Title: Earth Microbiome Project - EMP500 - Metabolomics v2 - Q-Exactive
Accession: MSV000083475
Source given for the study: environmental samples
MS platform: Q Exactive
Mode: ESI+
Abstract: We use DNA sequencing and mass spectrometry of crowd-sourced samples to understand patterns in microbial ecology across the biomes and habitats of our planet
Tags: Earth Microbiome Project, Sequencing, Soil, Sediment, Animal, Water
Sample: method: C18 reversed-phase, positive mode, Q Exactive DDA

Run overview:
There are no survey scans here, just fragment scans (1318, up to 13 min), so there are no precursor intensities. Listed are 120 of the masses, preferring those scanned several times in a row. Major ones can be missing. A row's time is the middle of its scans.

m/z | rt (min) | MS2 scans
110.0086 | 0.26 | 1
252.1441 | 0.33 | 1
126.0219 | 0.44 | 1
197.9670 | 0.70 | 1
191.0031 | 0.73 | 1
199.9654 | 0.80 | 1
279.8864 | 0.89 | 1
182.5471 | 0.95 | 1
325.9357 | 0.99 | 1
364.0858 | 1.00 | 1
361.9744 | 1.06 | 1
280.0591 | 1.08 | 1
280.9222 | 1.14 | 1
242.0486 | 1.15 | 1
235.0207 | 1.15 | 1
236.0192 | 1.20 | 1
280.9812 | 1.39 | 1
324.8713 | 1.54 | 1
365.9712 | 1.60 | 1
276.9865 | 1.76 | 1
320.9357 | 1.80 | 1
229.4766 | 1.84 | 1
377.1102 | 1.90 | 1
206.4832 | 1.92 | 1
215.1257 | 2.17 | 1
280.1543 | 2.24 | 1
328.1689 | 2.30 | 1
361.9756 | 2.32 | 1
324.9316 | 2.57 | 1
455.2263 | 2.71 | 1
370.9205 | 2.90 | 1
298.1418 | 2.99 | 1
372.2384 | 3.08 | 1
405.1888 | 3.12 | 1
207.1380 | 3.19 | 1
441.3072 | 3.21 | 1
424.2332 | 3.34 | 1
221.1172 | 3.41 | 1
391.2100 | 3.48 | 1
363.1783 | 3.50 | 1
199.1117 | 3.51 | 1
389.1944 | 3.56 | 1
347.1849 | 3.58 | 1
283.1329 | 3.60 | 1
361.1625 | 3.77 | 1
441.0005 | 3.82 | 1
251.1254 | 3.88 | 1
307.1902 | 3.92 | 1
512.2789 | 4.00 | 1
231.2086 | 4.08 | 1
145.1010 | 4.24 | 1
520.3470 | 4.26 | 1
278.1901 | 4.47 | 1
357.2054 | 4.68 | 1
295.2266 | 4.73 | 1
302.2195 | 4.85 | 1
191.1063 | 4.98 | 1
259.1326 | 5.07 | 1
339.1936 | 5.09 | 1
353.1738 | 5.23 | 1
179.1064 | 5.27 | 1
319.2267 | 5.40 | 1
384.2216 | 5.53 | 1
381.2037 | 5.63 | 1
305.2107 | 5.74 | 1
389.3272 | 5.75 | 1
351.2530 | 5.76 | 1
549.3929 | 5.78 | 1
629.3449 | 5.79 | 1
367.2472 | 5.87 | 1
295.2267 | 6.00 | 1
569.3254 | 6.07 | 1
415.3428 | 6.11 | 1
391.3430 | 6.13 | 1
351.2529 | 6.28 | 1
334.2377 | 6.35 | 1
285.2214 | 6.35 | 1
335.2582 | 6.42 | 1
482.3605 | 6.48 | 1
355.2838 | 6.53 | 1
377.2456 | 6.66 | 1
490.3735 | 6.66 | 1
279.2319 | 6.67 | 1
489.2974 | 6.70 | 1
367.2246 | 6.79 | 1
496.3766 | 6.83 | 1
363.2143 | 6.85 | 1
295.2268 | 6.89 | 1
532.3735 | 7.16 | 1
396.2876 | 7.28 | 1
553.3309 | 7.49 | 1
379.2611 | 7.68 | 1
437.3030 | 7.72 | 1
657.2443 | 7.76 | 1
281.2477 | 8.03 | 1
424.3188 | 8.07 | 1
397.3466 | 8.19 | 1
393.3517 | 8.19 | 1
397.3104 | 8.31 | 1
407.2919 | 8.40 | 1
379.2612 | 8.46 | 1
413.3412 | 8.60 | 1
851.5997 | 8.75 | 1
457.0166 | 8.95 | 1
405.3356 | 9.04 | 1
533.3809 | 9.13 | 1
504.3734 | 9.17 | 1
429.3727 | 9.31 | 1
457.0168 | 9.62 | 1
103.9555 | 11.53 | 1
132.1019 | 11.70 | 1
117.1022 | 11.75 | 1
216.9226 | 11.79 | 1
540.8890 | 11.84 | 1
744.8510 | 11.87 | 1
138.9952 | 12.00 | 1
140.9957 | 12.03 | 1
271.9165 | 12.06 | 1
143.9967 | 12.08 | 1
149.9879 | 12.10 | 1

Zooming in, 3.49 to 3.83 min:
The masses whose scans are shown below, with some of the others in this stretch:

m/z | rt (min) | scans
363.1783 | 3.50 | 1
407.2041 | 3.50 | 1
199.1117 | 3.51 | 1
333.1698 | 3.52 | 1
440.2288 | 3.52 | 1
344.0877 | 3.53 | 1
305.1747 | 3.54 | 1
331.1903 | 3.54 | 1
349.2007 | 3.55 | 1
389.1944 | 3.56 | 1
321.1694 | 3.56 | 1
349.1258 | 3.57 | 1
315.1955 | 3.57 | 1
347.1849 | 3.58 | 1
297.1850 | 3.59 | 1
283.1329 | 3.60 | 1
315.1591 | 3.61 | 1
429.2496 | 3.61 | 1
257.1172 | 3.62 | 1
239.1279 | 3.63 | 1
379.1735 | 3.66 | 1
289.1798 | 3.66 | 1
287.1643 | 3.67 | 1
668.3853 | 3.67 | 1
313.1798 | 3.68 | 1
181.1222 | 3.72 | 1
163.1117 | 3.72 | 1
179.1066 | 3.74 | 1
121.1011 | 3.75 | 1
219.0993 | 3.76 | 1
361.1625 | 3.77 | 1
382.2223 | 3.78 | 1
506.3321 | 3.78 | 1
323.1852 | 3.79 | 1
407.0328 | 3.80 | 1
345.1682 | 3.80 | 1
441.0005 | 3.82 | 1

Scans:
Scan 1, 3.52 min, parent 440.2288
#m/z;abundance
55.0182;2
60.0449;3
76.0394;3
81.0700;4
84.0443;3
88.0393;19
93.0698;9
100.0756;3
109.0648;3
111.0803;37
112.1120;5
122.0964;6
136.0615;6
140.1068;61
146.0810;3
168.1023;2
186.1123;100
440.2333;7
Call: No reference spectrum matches. Formula candidates: C22H34NO8+ 0.45; C23H30N5O4+ 0.23. Small ions: 140.1068 C8H14NO+, 136.0615 C5H6N5+, 122.0964 C8H12N+, 112.1120 C7H14N+, 111.0803 C7H11O+, 93.0698 C7H9+, 88.0393 C3H6NO2+.

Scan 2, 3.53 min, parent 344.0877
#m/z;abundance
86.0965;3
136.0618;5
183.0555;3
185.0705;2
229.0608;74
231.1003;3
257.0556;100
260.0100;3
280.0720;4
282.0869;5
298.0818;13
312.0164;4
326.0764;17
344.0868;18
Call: Best ion formula, uncertain: C16H14N3O6+. Estimated probability 0.88.
Fragment ions: 344.0868 = C16H14N3O6+ (precursor); 326.0764 = C16H12N3O5+; 298.0818 = C15H12N3O4+; 282.0869 = C15H12N3O3+; 257.0556 = C13H9N2O4+; 229.0608 = C12H9N2O3+

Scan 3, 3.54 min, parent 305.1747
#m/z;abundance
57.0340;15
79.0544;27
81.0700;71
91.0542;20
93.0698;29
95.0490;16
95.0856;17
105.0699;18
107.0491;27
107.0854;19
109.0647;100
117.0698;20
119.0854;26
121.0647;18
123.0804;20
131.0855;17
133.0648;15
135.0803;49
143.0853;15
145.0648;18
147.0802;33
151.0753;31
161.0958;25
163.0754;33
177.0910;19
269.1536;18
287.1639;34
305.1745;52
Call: Composition C18H25O4+; not identified further. Estimated probability 1.00.
Fragment ions: 305.1745 = C18H25O4+ (precursor); 287.1639 = C18H23O3+; 269.1536 = C18H21O2+; 177.0910 = C11H13O2+; 163.0754 = C10H11O2+; 161.0958 = C11H13O+; 151.0753 = C9H11O2+; 147.0802 = C10H11O+; 145.0648 = C10H9O+; 143.0853 = C11H11+; 135.0803 = C9H11O+; 133.0648 = C9H9O+; 131.0855 = C10H11+; 123.0804 = C8H11O+; 121.0647 = C8H9O+; 119.0854 = C9H11+; 117.0698 = C9H9+; 109.0647 = C7H9O+; 107.0854 = C8H11+; 107.0491 = C7H7O+; 105.0699 = C8H9+; 95.0856 = C7H11+; 95.0490 = C6H7O+; 93.0698 = C7H9+; 91.0542 = C7H7+; 81.0700 = C6H9+; 79.0544 = C6H7+; 57.0340 = C3H5O+

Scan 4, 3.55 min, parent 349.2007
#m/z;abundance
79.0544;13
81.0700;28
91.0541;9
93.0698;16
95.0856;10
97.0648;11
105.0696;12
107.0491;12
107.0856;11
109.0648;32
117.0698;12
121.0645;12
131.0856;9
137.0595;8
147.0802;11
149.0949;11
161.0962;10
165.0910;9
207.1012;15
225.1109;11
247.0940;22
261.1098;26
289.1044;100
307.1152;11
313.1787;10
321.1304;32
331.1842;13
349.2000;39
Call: Composition C20H29O5+; not identified further.

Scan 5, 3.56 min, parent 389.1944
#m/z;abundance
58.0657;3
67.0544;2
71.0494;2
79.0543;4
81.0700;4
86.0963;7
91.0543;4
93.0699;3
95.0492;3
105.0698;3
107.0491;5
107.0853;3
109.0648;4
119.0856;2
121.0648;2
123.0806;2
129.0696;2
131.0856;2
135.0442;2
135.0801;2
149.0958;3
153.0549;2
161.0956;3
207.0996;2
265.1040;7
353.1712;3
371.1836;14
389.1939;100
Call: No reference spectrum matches. No confident formula. Mass differences fit H2O to 371.1836. Small ions: 153.0549 C8H9O3+, 149.0958 C10H13O+, 135.0801 C9H11O+, 131.0856 C10H11+, 129.0696 C10H9+, 123.0806 C8H11O+, 121.0648 C8H9O+, 119.0856 C9H11+, 109.0648 C7H9O+, 107.0853 C8H11+, 107.0491 C7H7O+, 105.0698 C8H9+, 95.0492 C6H7O+, 93.0699 C7H9+, 91.0543 C7H7+, 86.0963 C5H12N+, 81.0700 C6H9+, 79.0543 C6H7+, 71.0494 C4H7O+, 67.0544 C5H7+, 58.0657 C3H8N+.

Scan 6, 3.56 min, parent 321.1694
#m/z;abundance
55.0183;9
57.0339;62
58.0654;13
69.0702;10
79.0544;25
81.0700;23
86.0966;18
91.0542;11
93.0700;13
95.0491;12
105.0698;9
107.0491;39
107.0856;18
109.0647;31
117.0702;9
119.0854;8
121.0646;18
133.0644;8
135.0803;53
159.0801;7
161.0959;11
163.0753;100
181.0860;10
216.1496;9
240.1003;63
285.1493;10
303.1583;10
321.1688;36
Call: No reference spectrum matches. No confident formula. Mass differences fit H2O to 303.1583, 2 H2O to 285.1493. Small ions: 135.0803 C9H11O+, 121.0646 C8H9O+, 119.0854 C9H11+, 117.0702 C9H9+, 109.0647 C7H9O+, 107.0856 C8H11+, 107.0491 C7H7O+, 105.0698 C8H9+, 95.0491 C6H7O+, 93.0700 C7H9+, 91.0542 C7H7+, 86.0966 C5H12N+, 81.0700 C6H9+, 79.0544 C6H7+, 69.0702 C5H9+, 58.0654 C3H8N+, 57.0339 C3H5O+, 55.0183 C3H3O+.

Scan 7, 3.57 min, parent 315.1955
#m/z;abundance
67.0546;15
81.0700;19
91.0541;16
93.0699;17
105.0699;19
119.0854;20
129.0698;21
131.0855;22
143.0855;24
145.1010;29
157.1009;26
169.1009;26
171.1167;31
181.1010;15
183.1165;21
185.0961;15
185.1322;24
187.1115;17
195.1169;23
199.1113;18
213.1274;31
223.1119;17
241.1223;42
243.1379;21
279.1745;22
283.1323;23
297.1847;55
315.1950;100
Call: Composition C20H27O3+; not identified further. Estimated probability 1.00.
Fragment ions: 315.1950 = C20H27O3+ (precursor); 297.1847 = C20H25O2+; 279.1745 = C20H23O+; 243.1379 = C16H19O2+; 241.1223 = C16H17O2+; 213.1274 = C15H17O+; 199.1113 = C14H15O+; 195.1169 = C15H15+; 187.1115 = C13H15O+; 185.1322 = C14H17+; 185.0961 = C13H13O+; 183.1165 = C14H15+; 181.1010 = C14H13+; 171.1167 = C13H15+; 169.1009 = C13H13+; 157.1009 = C12H13+; 145.1010 = C11H13+; 143.0855 = C11H11+; 131.0855 = C10H11+; 129.0698 = C10H9+; 119.0854 = C9H11+; 105.0699 = C8H9+; 93.0699 = C7H9+; 91.0541 = C7H7+; 81.0700 = C6H9+; 67.0546 = C5H7+

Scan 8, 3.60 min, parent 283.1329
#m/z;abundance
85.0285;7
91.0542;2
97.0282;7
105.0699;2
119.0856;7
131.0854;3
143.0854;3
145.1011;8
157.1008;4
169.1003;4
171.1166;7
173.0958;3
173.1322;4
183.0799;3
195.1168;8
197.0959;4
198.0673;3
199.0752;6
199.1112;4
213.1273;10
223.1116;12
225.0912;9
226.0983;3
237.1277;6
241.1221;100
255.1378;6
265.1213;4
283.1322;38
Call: Composition C18H19O3+; not identified further. Estimated probability 0.99.
Fragment ions: 283.1322 = C18H19O3+ (precursor); 265.1213 = C18H17O2+; 255.1378 = C17H19O2+; 241.1221 = C16H17O2+; 237.1277 = C17H17O+; 225.0912 = C15H13O2+; 223.1116 = C16H15O+; 213.1273 = C15H17O+; 199.0752 = C13H11O2+; 197.0959 = C14H13O+; 195.1168 = C15H15+; 171.1166 = C13H15+; 145.1011 = C11H13+; 119.0856 = C9H11+; 97.0282 = C5H5O2+; 85.0285 = C4H5O2+

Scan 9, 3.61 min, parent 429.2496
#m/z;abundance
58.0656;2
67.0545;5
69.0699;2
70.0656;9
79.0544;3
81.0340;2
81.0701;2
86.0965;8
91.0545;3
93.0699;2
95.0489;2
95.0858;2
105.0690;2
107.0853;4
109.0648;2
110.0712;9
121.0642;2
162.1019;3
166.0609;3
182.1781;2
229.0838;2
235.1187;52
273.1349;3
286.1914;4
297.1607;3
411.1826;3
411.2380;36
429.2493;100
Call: Best ion formula, uncertain: C23H33N4O4+. Estimated probability 0.76.
Fragment ions: 429.2493 = C23H33N4O4+ (precursor); 411.2380 = C23H31N4O3+; 297.1607 = C18H21N2O2+; 286.1914 = C17H24N3O+; 273.1349 = C14H17N4O2+; 235.1187 = C11H15N4O2+; 166.0609 = C7H8N3O2+; 162.1019 = C9H12N3+; 121.0642 = C8H9O+; 110.0712 = C5H8N3+; 109.0648 = C7H9O+; 107.0853 = C8H11+; 95.0858 = C7H11+; 95.0489 = C6H7O+; 91.0545 = C7H7+; 86.0965 = C5H12N+; 79.0544 = C6H7+; 70.0656 = C4H8N+; 69.0699 = C5H9+; 67.0545 = C5H7+

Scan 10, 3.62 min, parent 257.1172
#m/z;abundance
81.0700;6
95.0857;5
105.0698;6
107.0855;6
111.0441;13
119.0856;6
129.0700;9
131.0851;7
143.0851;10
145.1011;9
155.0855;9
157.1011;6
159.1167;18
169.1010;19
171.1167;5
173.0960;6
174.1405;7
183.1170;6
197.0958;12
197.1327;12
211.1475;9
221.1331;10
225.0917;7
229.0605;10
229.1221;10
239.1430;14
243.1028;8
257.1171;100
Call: Composition C16H17O3+; not identified further. Estimated probability 1.00.
Fragment ions: 257.1171 = C16H17O3+ (precursor); 229.1221 = C15H17O2+; 225.0917 = C15H13O2+; 197.0958 = C14H13O+; 183.1170 = C14H15+; 173.0960 = C12H13O+; 171.1167 = C13H15+; 169.1010 = C13H13+; 159.1167 = C12H15+; 157.1011 = C12H13+; 155.0855 = C12H11+; 145.1011 = C11H13+; 143.0851 = C11H11+; 131.0851 = C10H11+; 129.0700 = C10H9+; 119.0856 = C9H11+; 111.0441 = C6H7O2+; 107.0855 = C8H11+; 105.0698 = C8H9+; 95.0857 = C7H11+; 81.0700 = C6H9+

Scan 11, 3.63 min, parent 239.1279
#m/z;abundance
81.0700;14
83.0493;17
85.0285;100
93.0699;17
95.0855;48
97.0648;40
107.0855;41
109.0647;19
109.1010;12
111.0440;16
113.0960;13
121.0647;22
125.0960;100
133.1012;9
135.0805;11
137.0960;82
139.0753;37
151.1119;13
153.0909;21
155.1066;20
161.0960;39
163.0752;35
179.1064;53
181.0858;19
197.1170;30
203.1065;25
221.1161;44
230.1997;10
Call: Likely formula C13H18O4 ([M+H]+, ion C13H19O4+). Estimated probability 0.96.
Fragment ions: 203.1065 = C13H15O2+; 197.1170 = C11H17O3+; 181.0858 = C10H13O3+; 179.1064 = C11H15O2+; 163.0752 = C10H11O2+; 161.0960 = C11H13O+; 155.1066 = C9H15O2+; 153.0909 = C9H13O2+; 151.1119 = C10H15O+; 139.0753 = C8H11O2+; 137.0960 = C9H13O+; 135.0805 = C9H11O+; 133.1012 = C10H13+; 125.0960 = C8H13O+; 121.0647 = C8H9O+; 113.0960 = C7H13O+; 111.0440 = C6H7O2+; 109.1010 = C8H13+; 109.0647 = C7H9O+; 107.0855 = C8H11+; 97.0648 = C6H9O+; 95.0855 = C7H11+; 93.0699 = C7H9+; 85.0285 = C4H5O2+; 83.0493 = C5H7O+; 81.0700 = C6H9+

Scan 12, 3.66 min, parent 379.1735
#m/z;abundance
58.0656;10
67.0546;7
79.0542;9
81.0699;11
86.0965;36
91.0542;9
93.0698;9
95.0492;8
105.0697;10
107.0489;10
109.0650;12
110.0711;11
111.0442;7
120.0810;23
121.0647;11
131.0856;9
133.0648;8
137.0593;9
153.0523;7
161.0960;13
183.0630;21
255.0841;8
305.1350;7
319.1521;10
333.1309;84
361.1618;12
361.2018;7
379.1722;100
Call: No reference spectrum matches. Formula candidates: C16H23N6O5+ 0.15. Mass differences fit H2O to 361.1618, C2H6O to 333.1309, C2H4O2 to 319.1521. Small ions: 131.0856 C10H11+, 121.0647 C8H9O+, 120.0810 C8H10N+, 111.0442 C6H7O2+, 110.0711 C5H8N3+, 109.0650 C7H9O+, 107.0489 C7H7O+, 105.0697 C8H9+, 95.0492 C6H7O+, 93.0698 C7H9+, 91.0542 C7H7+, 86.0965 C5H12N+, 81.0699 C6H9+, 79.0542 C6H7+, 67.0546 C5H7+, 58.0656 C3H8N+.

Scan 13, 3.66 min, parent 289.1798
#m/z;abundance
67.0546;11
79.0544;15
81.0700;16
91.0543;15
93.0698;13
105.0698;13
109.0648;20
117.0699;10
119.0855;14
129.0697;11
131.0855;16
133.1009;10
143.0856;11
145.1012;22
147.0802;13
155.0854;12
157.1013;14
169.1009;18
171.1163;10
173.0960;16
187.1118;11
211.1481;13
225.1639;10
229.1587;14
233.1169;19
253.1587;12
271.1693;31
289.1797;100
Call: Composition C18H25O3+; not identified further. Estimated probability 1.00.
Fragment ions: 289.1797 = C18H25O3+ (precursor); 271.1693 = C18H23O2+; 253.1587 = C18H21O+; 233.1169 = C14H17O3+; 229.1587 = C16H21O+; 225.1639 = C17H21+; 211.1481 = C16H19+; 187.1118 = C13H15O+; 173.0960 = C12H13O+; 171.1163 = C13H15+; 169.1009 = C13H13+; 157.1013 = C12H13+; 155.0854 = C12H11+; 147.0802 = C10H11O+; 145.1012 = C11H13+; 143.0856 = C11H11+; 133.1009 = C10H13+; 131.0855 = C10H11+; 129.0697 = C10H9+; 119.0855 = C9H11+; 117.0699 = C9H9+; 109.0648 = C7H9O+; 105.0698 = C8H9+; 93.0698 = C7H9+; 91.0543 = C7H7+; 81.0700 = C6H9+; 79.0544 = C6H7+; 67.0546 = C5H7+
Structure candidates for C18H26O4 [M+H-H2O]+, most likely first: 0.18 CCC(O)C=CC1C(=O)C=CC1CC=CCCCCC(=O)O; 0.13 CCC=CCC1=C(C=CC(O)CCCCC(=O)O)CCC1=O; 0.07 CCC(O)C=CC1C=CC(=O)C1CC=CCCCCC(=O)O; 0.04 CCC1C(=O)C=CC1C=CC(O)CC=CCCCCC(=O)O; 0.04 CCC=CCC1=C(C=CC(O)CCCCC(=O)O)C(=O)CC1; 0.54 none of these

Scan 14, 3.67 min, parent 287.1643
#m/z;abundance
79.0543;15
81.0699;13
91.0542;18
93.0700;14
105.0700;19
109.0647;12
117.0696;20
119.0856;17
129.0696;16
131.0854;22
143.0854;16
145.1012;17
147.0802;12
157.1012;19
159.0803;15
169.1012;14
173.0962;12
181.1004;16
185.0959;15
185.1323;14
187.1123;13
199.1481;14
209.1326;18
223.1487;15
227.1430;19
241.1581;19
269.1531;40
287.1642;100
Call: Composition C18H23O3+; not identified further. Estimated probability 1.00.
Fragment ions: 287.1642 = C18H23O3+ (precursor); 269.1531 = C18H21O2+; 241.1581 = C17H21O+; 227.1430 = C16H19O+; 223.1487 = C17H19+; 209.1326 = C16H17+; 199.1481 = C15H19+; 187.1123 = C13H15O+; 185.1323 = C14H17+; 185.0959 = C13H13O+; 181.1004 = C14H13+; 173.0962 = C12H13O+; 169.1012 = C13H13+; 159.0803 = C11H11O+; 157.1012 = C12H13+; 147.0802 = C10H11O+; 145.1012 = C11H13+; 143.0854 = C11H11+; 131.0854 = C10H11+; 129.0696 = C10H9+; 119.0856 = C9H11+; 117.0696 = C9H9+; 109.0647 = C7H9O+; 105.0700 = C8H9+; 93.0700 = C7H9+; 91.0542 = C7H7+; 81.0699 = C6H9+; 79.0543 = C6H7+

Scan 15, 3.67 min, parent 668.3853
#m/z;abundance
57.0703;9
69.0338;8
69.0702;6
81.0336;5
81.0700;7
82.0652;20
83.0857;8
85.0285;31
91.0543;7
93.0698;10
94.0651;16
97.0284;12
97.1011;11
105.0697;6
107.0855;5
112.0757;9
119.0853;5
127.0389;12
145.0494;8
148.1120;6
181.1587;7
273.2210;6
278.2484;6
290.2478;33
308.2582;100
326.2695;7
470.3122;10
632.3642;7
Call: Likely formula C31H57NO14 ([M+H]+, ion C31H58NO14+). Estimated probability 0.83.
Fragment ions: 632.3642 = C31H54NO12+; 470.3122 = C25H44NO7+; 326.2695 = C19H36NO3+; 308.2582 = C19H34NO2+; 290.2478 = C19H32NO+; 278.2484 = C18H32NO+; 273.2210 = C19H29O+; 181.1587 = C12H21O+; 148.1120 = C10H14N+; 145.0494 = C6H9O4+; 127.0389 = C6H7O3+; 119.0853 = C9H11+; 112.0757 = C6H10NO+; 107.0855 = C8H11+; 105.0697 = C8H9+; 97.1011 = C7H13+; 97.0284 = C5H5O2+; 94.0651 = C6H8N+; 93.0698 = C7H9+; 91.0543 = C7H7+; 85.0285 = C4H5O2+; 83.0857 = C6H11+; 82.0652 = C5H8N+; 81.0700 = C6H9+; 81.0336 = C5H5O+; 69.0702 = C5H9+; 69.0338 = C4H5O+; 57.0703 = C4H9+

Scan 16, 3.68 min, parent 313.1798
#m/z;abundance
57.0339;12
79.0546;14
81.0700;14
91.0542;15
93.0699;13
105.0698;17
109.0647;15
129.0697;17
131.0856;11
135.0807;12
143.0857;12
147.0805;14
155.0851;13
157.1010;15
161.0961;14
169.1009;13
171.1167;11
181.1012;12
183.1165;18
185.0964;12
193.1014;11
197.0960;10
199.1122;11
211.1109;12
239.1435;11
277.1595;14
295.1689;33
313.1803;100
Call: Composition C20H25O3+; not identified further. Estimated probability 1.00.
Fragment ions: 313.1803 = C20H25O3+ (precursor); 295.1689 = C20H23O2+; 277.1595 = C20H21O+; 239.1435 = C17H19O+; 211.1109 = C15H15O+; 199.1122 = C14H15O+; 197.0960 = C14H13O+; 193.1014 = C15H13+; 185.0964 = C13H13O+; 183.1165 = C14H15+; 181.1012 = C14H13+; 171.1167 = C13H15+; 169.1009 = C13H13+; 161.0961 = C11H13O+; 157.1010 = C12H13+; 155.0851 = C12H11+; 147.0805 = C10H11O+; 143.0857 = C11H11+; 135.0807 = C9H11O+; 131.0856 = C10H11+; 129.0697 = C10H9+; 109.0647 = C7H9O+; 105.0698 = C8H9+; 93.0699 = C7H9+; 91.0542 = C7H7+; 81.0700 = C6H9+; 79.0546 = C6H7+; 57.0339 = C3H5O+

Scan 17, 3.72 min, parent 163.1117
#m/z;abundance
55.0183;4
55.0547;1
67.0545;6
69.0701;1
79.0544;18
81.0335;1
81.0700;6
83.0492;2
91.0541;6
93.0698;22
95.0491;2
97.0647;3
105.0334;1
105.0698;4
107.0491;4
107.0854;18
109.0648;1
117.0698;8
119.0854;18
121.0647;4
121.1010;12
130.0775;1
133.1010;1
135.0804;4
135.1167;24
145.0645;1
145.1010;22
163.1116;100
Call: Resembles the [M+H-H2O]+ spectrum of 3-(2-methylpropyl)-3a,4,5,6-tetrahydro-2-benzofuran-1(3h)-one (CC(C)CC1OC(=O)C2=CCCCC21, m/z 177.1274); the precursor differs by -CH2. That gives C11H15O+. The formula is firmer than the structure.
Fragment ions: 163.1116 = C11H15O+ (precursor); 145.1010 = C11H13+; 135.1167 = C10H15+; 135.0804 = C9H11O+; 133.1010 = C10H13+; 121.1010 = C9H13+; 121.0647 = C8H9O+; 119.0854 = C9H11+; 117.0698 = C9H9+; 109.0648 = C7H9O+; 107.0854 = C8H11+; 107.0491 = C7H7O+; 105.0698 = C8H9+; 97.0647 = C6H9O+; 95.0491 = C6H7O+; 93.0698 = C7H9+; 91.0541 = C7H7+; 83.0492 = C5H7O+; 81.0700 = C6H9+; 81.0335 = C5H5O+; 79.0544 = C6H7+; 69.0701 = C5H9+; 67.0545 = C5H7+; 55.0547 = C4H7+; 55.0183 = C3H3O+

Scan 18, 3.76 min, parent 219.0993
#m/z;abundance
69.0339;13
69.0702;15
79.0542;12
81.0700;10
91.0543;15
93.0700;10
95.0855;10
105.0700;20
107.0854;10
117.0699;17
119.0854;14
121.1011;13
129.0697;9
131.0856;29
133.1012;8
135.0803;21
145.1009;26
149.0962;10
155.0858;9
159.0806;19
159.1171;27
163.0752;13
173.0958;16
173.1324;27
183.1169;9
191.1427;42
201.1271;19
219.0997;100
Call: Best ion formula, uncertain: C11H16NaO3+. This ion alone may not settle the call. Estimated probability 0.84.
Fragment ions: 219.0997 = C11H16NaO3+ (precursor); 163.0752 = C10H11O2+; 159.0806 = C11H11O+; 149.0962 = C10H13O+; 145.1009 = C11H13+; 135.0803 = C9H11O+; 133.1012 = C10H13+; 131.0856 = C10H11+; 129.0697 = C10H9+; 121.1011 = C9H13+; 119.0854 = C9H11+; 117.0699 = C9H9+; 107.0854 = C8H11+; 105.0700 = C8H9+; 95.0855 = C7H11+; 93.0700 = C7H9+; 91.0543 = C7H7+; 81.0700 = C6H9+; 79.0542 = C6H7+; 69.0702 = C5H9+; 69.0339 = C4H5O+

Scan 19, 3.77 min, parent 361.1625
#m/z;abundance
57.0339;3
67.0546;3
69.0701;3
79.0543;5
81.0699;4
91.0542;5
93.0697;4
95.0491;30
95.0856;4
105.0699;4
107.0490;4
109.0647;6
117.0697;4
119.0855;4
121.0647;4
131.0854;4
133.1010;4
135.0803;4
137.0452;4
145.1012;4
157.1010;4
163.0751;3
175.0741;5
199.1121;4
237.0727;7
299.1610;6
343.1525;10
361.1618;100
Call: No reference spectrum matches. No confident formula. Mass differences fit H2O to 343.1525. Small ions: 157.1010 C12H13+, 145.1012 C11H13+, 135.0803 C9H11O+, 133.1010 C10H13+, 131.0854 C10H11+, 121.0647 C8H9O+, 119.0855 C9H11+, 117.0697 C9H9+, 109.0647 C7H9O+, 107.0490 C7H7O+, 105.0699 C8H9+, 95.0856 C7H11+, 95.0491 C6H7O+, 93.0697 C7H9+, 91.0542 C7H7+, 81.0699 C6H9+, 79.0543 C6H7+, 69.0701 C5H9+, 67.0546 C5H7+, 57.0339 C3H5O+.

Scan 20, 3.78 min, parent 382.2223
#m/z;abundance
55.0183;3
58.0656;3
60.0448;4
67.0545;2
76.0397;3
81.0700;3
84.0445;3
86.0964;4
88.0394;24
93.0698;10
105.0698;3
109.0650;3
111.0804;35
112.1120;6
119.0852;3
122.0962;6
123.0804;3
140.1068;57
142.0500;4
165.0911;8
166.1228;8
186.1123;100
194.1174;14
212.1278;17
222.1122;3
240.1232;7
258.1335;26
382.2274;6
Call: Composition C20H32NO6+; not identified further. Estimated probability 0.95.
Fragment ions: 258.1335 = C12H20NO5+; 240.1232 = C12H18NO4+; 212.1278 = C11H18NO3+; 194.1174 = C11H16NO2+; 186.1123 = C9H16NO3+; 166.1228 = C10H16NO+; 165.0911 = C10H13O2+; 140.1068 = C8H14NO+; 122.0962 = C8H12N+; 112.1120 = C7H14N+; 111.0804 = C7H11O+; 93.0698 = C7H9+; 88.0394 = C3H6NO2+; 86.0964 = C5H12N+; 60.0448 = C2H6NO+

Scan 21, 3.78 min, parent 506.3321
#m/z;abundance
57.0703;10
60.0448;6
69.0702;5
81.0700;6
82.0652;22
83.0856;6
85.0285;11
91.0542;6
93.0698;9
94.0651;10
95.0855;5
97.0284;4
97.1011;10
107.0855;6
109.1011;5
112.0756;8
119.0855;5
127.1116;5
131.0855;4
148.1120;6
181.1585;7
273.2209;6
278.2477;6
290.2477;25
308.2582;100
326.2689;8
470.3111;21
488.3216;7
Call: Likely formula C25H47NO9 ([M+H]+, ion C25H48NO9+). Estimated probability 0.90.
Fragment ions: 488.3216 = C25H46NO8+; 470.3111 = C25H44NO7+; 326.2689 = C19H36NO3+; 308.2582 = C19H34NO2+; 278.2477 = C18H32NO+; 273.2209 = C19H29O+; 181.1585 = C12H21O+; 148.1120 = C10H14N+; 131.0855 = C10H11+; 127.1116 = C8H15O+; 119.0855 = C9H11+; 112.0756 = C6H10NO+; 109.1011 = C8H13+; 107.0855 = C8H11+; 97.1011 = C7H13+; 97.0284 = C5H5O2+; 95.0855 = C7H11+; 94.0651 = C6H8N+; 93.0698 = C7H9+; 91.0542 = C7H7+; 85.0285 = C4H5O2+; 83.0856 = C6H11+; 82.0652 = C5H8N+; 81.0700 = C6H9+; 69.0702 = C5H9+; 60.0448 = C2H6NO+; 57.0703 = C4H9+

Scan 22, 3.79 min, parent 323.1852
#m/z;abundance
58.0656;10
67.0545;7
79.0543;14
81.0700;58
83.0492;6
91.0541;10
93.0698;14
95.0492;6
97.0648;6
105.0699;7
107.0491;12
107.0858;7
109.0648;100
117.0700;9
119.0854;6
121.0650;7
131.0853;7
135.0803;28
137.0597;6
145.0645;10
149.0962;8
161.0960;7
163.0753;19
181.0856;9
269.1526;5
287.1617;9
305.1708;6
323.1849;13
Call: Composition C18H27O5+; not identified further. Estimated probability 1.00.
Fragment ions: 323.1849 = C18H27O5+ (precursor); 269.1526 = C18H21O2+; 181.0856 = C10H13O3+; 163.0753 = C10H11O2+; 161.0960 = C11H13O+; 149.0962 = C10H13O+; 145.0645 = C10H9O+; 137.0597 = C8H9O2+; 135.0803 = C9H11O+; 131.0853 = C10H11+; 121.0650 = C8H9O+; 119.0854 = C9H11+; 117.0700 = C9H9+; 109.0648 = C7H9O+; 107.0858 = C8H11+; 107.0491 = C7H7O+; 105.0699 = C8H9+; 97.0648 = C6H9O+; 95.0492 = C6H7O+; 93.0698 = C7H9+; 91.0541 = C7H7+; 83.0492 = C5H7O+; 81.0700 = C6H9+; 79.0543 = C6H7+; 67.0545 = C5H7+

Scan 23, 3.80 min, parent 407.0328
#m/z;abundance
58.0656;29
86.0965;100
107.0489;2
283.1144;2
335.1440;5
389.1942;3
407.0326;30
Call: Likely formula C15H24Br2N2O ([M+H]+, ion C15H25Br2N2O+). Estimated probability 0.79.
Fragment ions: 407.0326 = C15H25Br2N2O+ (precursor); 86.0965 = C5H12N+; 58.0656 = C3H8N+
Structure candidates for C15H24Br2N2O [M+H]+, most likely first: 0.46 Aplysamine-1, CN(C)CCCOc1c(Br)cc(CCN(C)C)cc1Br; 0.54 none of these

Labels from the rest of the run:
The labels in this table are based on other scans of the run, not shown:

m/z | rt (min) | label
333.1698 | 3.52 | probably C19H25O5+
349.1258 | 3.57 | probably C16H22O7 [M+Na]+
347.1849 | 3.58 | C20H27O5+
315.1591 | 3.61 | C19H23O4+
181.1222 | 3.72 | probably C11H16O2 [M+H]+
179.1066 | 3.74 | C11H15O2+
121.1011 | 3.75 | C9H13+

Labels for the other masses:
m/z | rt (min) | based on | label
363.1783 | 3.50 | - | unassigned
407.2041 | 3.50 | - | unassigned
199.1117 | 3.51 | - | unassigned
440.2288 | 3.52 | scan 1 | unassigned
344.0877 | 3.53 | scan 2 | tentatively C16H14N3O6+
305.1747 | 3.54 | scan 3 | C18H25O4+
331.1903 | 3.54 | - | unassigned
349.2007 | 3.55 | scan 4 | probably C20H29O5+
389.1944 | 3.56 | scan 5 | unassigned
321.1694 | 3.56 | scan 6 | unassigned
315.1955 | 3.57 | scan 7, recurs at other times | C20H27O3+ (perhaps background, or a peak's tail)
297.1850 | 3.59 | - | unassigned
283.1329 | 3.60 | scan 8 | C18H19O3+
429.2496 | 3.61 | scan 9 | tentatively C23H33N4O4+
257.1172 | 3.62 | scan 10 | C16H17O3+
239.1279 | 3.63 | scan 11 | probably C13H18O4 [M+H]+
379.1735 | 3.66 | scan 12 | unassigned
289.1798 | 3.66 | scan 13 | C18H25O3+
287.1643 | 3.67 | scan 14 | C18H23O3+
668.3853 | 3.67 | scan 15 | probably C31H57NO14 [M+H]+
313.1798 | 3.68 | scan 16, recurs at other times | C20H25O3+ (perhaps background, or a peak's tail)
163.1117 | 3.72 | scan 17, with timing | probably [M+H-H2O]+ of the molecule that gives 181.1222 (C11H16O2)
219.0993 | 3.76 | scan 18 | tentatively C11H16NaO3+
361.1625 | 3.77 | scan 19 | unassigned
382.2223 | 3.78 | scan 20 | C20H32NO6+
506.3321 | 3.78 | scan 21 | probably C25H47NO9 [M+H]+
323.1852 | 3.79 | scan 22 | C18H27O5+
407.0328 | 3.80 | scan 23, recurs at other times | probably C15H24Br2N2O [M+H]+ (perhaps background, or a peak's tail)
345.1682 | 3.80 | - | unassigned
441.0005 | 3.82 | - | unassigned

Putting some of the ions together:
- At 3.72 min, 2 masses probably come from one molecule, C11H16O2: 181.1222 [M+H]+ and 163.1117 [M+H-H2O]+.